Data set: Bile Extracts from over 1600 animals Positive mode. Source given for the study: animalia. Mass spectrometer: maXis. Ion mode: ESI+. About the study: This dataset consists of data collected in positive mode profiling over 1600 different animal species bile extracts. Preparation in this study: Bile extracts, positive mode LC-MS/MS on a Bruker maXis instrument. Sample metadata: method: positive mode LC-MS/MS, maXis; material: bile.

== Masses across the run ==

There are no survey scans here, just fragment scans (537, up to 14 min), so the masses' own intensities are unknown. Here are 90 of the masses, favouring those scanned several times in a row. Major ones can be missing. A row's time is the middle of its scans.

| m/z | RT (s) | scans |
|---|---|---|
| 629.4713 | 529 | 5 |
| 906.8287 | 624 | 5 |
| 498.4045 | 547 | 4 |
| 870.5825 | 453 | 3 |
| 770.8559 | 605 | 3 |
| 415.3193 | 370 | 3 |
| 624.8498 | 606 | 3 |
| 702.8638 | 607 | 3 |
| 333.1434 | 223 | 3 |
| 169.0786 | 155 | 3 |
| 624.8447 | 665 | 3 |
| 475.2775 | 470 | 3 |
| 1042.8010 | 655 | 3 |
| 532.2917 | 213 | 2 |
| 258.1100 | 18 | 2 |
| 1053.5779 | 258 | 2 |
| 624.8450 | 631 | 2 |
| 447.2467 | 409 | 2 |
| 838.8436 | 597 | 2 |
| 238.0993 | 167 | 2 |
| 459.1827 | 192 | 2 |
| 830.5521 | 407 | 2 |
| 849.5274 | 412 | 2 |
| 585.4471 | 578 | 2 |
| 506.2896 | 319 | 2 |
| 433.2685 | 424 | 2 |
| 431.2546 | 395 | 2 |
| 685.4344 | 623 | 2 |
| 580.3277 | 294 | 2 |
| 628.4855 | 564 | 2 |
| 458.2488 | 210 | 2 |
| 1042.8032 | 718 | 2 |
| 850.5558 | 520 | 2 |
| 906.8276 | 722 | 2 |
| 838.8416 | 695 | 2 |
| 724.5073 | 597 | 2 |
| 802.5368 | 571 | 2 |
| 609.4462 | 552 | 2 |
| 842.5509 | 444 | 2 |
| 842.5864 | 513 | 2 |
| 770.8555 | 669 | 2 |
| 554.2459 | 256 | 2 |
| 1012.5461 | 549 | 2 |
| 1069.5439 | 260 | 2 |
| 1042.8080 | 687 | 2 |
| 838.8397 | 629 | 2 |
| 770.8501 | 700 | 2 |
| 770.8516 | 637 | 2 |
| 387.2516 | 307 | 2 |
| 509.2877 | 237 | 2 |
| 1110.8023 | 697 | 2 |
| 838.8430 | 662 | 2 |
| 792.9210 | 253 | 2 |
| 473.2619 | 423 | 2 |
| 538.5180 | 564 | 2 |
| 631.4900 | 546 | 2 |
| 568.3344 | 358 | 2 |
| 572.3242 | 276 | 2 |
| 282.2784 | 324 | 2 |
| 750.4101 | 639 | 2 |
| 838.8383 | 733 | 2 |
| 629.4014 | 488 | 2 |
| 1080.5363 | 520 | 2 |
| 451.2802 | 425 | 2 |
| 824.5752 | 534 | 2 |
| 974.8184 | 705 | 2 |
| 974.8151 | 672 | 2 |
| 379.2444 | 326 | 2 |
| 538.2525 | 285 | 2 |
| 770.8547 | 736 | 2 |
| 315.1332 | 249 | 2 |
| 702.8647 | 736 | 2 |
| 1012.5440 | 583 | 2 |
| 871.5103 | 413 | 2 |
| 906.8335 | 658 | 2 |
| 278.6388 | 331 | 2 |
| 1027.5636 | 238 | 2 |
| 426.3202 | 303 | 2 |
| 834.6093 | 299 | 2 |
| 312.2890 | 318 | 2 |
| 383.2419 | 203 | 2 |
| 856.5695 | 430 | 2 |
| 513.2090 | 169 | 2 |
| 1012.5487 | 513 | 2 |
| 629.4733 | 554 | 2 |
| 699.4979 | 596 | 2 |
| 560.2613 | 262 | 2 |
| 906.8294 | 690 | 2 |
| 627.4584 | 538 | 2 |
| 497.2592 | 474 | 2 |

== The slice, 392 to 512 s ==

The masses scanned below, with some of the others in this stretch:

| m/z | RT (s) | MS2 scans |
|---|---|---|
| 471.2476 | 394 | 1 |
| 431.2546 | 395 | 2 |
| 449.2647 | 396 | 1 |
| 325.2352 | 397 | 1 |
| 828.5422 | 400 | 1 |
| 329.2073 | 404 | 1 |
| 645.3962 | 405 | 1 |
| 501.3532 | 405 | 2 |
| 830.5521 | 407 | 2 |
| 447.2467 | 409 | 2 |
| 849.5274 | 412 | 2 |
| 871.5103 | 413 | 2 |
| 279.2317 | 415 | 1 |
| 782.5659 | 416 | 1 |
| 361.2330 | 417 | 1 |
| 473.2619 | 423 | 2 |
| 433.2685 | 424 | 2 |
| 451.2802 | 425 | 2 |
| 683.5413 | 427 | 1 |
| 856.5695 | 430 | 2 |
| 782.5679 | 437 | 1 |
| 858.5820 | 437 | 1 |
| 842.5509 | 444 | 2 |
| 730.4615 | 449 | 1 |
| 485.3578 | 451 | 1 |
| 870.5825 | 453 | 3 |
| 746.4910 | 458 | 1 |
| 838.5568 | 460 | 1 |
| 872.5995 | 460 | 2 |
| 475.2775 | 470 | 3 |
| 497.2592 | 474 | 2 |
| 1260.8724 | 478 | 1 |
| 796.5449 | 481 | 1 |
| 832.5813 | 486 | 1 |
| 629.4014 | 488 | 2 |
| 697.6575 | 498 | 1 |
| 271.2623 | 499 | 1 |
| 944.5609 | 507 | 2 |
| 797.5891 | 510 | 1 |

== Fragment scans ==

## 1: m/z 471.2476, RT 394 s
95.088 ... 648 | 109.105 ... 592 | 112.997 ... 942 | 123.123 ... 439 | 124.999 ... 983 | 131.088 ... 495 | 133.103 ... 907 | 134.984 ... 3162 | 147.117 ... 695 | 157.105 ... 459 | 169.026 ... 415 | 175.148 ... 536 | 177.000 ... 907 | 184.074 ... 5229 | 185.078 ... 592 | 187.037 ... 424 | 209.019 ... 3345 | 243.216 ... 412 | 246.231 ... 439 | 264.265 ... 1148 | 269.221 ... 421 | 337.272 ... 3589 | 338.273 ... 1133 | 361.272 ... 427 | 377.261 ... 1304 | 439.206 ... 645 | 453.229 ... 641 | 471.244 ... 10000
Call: No annotation.

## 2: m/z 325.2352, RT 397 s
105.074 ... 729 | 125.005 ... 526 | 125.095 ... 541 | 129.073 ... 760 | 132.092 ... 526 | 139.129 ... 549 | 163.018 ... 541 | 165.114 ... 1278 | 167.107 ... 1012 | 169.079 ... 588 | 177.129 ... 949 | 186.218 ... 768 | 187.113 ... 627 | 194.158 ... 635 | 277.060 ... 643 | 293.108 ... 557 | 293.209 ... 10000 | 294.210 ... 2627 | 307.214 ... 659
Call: Best ion formula, uncertain: C19H33O4+. This ion alone may not settle the call.

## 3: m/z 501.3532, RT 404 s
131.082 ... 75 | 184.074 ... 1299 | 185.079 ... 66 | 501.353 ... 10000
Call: Unknown.

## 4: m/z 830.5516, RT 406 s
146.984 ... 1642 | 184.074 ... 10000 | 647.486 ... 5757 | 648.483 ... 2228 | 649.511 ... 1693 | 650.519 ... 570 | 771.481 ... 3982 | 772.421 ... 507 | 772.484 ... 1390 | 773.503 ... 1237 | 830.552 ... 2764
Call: Fragment formulas: 773.503 C39H75NaO11P+, 771.481 C39H73NaO11P+, 648.483 C36H67NNaO7+. Best ion formula, uncertain: C42H82NNaO11P+. Confidence 0.81.

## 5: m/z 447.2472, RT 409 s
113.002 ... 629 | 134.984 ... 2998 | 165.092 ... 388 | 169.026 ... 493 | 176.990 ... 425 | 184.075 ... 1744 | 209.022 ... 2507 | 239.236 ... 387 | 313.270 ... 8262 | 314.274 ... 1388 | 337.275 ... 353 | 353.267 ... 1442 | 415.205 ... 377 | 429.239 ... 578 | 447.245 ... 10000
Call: Tentatively CCCCCCCCCCCCCCCC(=O)OCC(O)COP(=O)(O)OC or a related isomer (C20H41O7P, [M+Na]+). This scan alone may not settle the call. Confidence 0.58.

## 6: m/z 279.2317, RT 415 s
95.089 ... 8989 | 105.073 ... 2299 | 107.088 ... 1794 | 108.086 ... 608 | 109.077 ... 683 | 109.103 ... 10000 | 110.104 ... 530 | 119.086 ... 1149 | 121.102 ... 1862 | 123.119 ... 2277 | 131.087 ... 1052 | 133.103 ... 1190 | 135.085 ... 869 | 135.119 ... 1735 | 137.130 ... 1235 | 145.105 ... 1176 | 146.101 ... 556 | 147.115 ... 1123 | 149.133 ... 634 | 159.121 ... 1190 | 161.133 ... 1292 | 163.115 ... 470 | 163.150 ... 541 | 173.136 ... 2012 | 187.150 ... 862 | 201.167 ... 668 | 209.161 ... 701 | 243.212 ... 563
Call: Ion formula C18H31O2+; adduct and structure open. This scan alone may not settle the call. Much of the strong signal is not assigned to this ion.

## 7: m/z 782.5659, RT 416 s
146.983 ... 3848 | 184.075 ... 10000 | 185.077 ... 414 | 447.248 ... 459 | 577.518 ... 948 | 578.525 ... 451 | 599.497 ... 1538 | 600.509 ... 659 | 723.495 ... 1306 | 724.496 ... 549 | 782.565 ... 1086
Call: Best ion formula, uncertain: C42H82NNaO8P+. Confidence 0.64.

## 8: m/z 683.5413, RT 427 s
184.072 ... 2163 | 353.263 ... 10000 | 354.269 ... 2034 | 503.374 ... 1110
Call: Best ion formula, uncertain: C38H76NaO8+. This scan alone may not settle the call.

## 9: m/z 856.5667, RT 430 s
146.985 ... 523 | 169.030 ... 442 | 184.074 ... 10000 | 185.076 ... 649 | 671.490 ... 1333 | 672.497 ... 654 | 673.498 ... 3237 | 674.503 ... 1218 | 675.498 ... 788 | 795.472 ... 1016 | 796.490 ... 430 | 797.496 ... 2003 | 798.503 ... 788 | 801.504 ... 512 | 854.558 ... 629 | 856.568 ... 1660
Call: Assigned product ions: 797.496 C41H75NaO11P+, 146.985 C4H4O4P+. Best ion formula, uncertain: C44H84NNaO11P+. Confidence 0.59.

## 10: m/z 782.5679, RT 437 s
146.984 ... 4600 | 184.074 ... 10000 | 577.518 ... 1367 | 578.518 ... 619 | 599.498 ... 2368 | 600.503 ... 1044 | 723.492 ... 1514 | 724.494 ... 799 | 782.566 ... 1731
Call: Fragment formulas: 724.494 C38H72NNaO8P+, 723.492 C39H73NaO8P+. Best ion formula, uncertain: C42H82NNaO8P+. Confidence 0.64.

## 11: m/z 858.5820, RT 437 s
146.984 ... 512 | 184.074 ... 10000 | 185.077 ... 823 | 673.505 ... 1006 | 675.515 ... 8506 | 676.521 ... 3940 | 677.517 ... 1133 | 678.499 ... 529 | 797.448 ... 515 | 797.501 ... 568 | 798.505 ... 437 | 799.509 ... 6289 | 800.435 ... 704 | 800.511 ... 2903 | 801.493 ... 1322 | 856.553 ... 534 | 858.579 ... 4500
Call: Ion C46H85NO11P+, likely [M+H]+ of C46H84NO11P; structure open. This scan alone may not settle the call. Confidence 0.72.

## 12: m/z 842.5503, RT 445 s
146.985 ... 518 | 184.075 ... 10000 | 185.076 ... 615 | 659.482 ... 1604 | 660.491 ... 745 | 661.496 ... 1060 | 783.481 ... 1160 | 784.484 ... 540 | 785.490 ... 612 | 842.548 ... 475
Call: Assigned product ions: 785.490 C40H75NaO11P+, 783.481 C40H73NaO11P+, 146.985 C4H4O4P+. Best ion formula, uncertain: C43H82NNaO11P+. Confidence 0.61. Likely class: Glycerophospholipids.

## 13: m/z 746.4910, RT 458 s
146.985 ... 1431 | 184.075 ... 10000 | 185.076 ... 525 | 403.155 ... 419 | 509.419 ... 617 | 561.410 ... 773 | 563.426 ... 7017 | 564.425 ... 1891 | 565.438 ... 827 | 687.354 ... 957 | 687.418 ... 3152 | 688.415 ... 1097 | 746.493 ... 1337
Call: Peaks explained: 687.418 C34H65NaO10P+, 564.425 C31H59NNaO6+. Best ion formula, uncertain: C37H74NNaO10P+. Confidence 0.62.

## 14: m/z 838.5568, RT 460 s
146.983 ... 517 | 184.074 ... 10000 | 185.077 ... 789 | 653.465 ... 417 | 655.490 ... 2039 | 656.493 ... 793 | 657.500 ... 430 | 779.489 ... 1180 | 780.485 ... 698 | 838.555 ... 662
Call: Best ion formula, uncertain: C46H81NO10P+. Confidence 0.74. Likely class: Glycerophospholipids. This scan alone may not settle the call.

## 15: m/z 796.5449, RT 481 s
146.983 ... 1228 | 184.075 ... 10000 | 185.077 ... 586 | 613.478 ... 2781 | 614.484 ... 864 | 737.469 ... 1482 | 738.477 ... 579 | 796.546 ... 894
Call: Best ion formula, uncertain: C42H80NNaO9P+. Confidence 0.64. Likely class: Glycerophospholipids.

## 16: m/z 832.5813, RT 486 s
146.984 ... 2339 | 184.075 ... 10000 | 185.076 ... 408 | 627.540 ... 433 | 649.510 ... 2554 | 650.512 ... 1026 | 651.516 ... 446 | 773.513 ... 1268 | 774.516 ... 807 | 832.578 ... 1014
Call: Assigned product ions: 774.516 C42H74NNaO8P+, 773.513 C43H75NaO8P+, 146.984 C4H4O4P+. Best ion formula, uncertain: C46H84NNaO8P+. Confidence 0.61. Likely class: Glycerophospholipids.

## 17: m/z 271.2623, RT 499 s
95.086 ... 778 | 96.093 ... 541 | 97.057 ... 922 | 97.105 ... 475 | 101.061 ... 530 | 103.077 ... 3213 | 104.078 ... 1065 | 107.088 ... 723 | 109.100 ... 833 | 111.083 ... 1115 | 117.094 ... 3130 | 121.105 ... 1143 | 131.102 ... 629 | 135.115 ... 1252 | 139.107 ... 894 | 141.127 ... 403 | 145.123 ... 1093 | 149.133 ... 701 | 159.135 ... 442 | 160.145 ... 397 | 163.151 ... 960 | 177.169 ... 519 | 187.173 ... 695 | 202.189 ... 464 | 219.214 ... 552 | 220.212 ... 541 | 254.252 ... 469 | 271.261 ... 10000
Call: Assigned ions: 145.123 C8H17O2+, 109.100 C8H13+, 103.077 C5H11O2+. Tentatively Methyl hexadecanoate, CCCCCCCCCCCCCCCC(=O)OC or a related isomer (C17H34O2, [M+H]+).

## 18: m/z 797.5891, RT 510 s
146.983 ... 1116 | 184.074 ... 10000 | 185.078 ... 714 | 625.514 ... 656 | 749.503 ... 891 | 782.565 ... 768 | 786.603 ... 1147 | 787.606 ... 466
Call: Best ion formula, uncertain: C45H83NO8P+.

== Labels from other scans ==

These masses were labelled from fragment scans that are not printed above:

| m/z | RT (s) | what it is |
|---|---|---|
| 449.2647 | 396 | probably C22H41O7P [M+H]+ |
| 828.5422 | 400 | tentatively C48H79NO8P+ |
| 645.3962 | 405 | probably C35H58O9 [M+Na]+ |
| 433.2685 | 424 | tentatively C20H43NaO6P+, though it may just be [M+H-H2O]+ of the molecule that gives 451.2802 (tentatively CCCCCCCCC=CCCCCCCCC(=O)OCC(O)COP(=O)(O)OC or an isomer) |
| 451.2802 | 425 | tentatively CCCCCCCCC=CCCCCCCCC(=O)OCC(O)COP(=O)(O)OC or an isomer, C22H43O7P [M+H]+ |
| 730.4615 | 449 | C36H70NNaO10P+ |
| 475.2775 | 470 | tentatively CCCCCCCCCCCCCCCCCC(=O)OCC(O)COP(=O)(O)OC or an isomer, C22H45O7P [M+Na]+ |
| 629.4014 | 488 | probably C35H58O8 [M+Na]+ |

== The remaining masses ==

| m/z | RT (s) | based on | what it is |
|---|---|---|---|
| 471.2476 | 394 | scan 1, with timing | probably [M+Na]+ of the molecule that gives 449.2647 (C22H41O7P) |
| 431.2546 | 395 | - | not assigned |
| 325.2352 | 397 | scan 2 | tentatively C19H33O4+ |
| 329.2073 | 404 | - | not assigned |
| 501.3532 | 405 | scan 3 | not assigned |
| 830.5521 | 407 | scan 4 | tentatively C42H82NNaO11P+ |
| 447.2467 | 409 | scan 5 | tentatively CCCCCCCCCCCCCCCC(=O)OCC(O)COP(=O)(O)OC or an isomer, C20H41O7P [M+Na]+ |
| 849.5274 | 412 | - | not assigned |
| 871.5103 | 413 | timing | probably [2M+Na]+ of the molecule that gives 447.2467 (tentatively CCCCCCCCCCCCCCCC(=O)OCC(O)COP(=O)(O)OC or an isomer) |
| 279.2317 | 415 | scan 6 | probably C18H31O2+ (the spectrum may be mixed) |
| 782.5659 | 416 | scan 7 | tentatively C42H82NNaO8P+ |
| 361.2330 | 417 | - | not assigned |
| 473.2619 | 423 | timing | probably [M+Na]+ of the molecule that gives 451.2802 (tentatively CCCCCCCCC=CCCCCCCCC(=O)OCC(O)COP(=O)(O)OC or an isomer) |
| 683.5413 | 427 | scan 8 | tentatively C38H76NaO8+ |
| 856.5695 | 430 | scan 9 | tentatively C44H84NNaO11P+ |
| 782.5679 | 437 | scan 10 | tentatively C42H82NNaO8P+ |
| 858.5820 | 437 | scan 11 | probably C46H84NO11P [M+H]+ |
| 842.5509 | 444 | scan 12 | tentatively C43H82NNaO11P+ |
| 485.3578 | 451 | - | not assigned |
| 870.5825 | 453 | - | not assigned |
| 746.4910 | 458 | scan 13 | tentatively C37H74NNaO10P+ |
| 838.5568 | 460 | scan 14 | tentatively C46H81NO10P+ |
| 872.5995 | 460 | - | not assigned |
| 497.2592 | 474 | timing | probably [M+2Na-H]+ of the molecule that gives 475.2775 (tentatively CCCCCCCCCCCCCCCCCC(=O)OCC(O)COP(=O)(O)OC or an isomer) |
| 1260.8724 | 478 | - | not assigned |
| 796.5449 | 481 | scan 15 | tentatively C42H80NNaO9P+ |
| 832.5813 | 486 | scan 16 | tentatively C46H84NNaO8P+ |
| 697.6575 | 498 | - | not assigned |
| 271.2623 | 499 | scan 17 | tentatively Methyl hexadecanoate or an isomer, C17H34O2 [M+H]+ |
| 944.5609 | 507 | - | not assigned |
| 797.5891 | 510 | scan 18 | perhaps an isotope peak of C45H83NO8P+ |

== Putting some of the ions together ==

- At 396 s, 2 masses probably come from one molecule, C22H41O7P: 449.2647 [M+H]+ and 471.2476 [M+Na]+.
- At 409 s, 2 masses probably come from one molecule, tentatively CCCCCCCCCCCCCCCC(=O)OCC(O)COP(=O)(O)OC or an isomer (C20H41O7P): 447.2467 [M+Na]+ and 871.5103 [2M+Na]+.
- At 425 s, 2 masses probably come from one molecule, tentatively CCCCCCCCC=CCCCCCCCC(=O)OCC(O)COP(=O)(O)OC or an isomer (C22H43O7P): 451.2802 [M+H]+ and 473.2619 [M+Na]+.
- At 470 s, 2 masses probably come from one molecule, tentatively CCCCCCCCCCCCCCCCCC(=O)OCC(O)COP(=O)(O)OC or an isomer (C22H45O7P): 475.2775 [M+Na]+ and 497.2592 [M+2Na-H]+.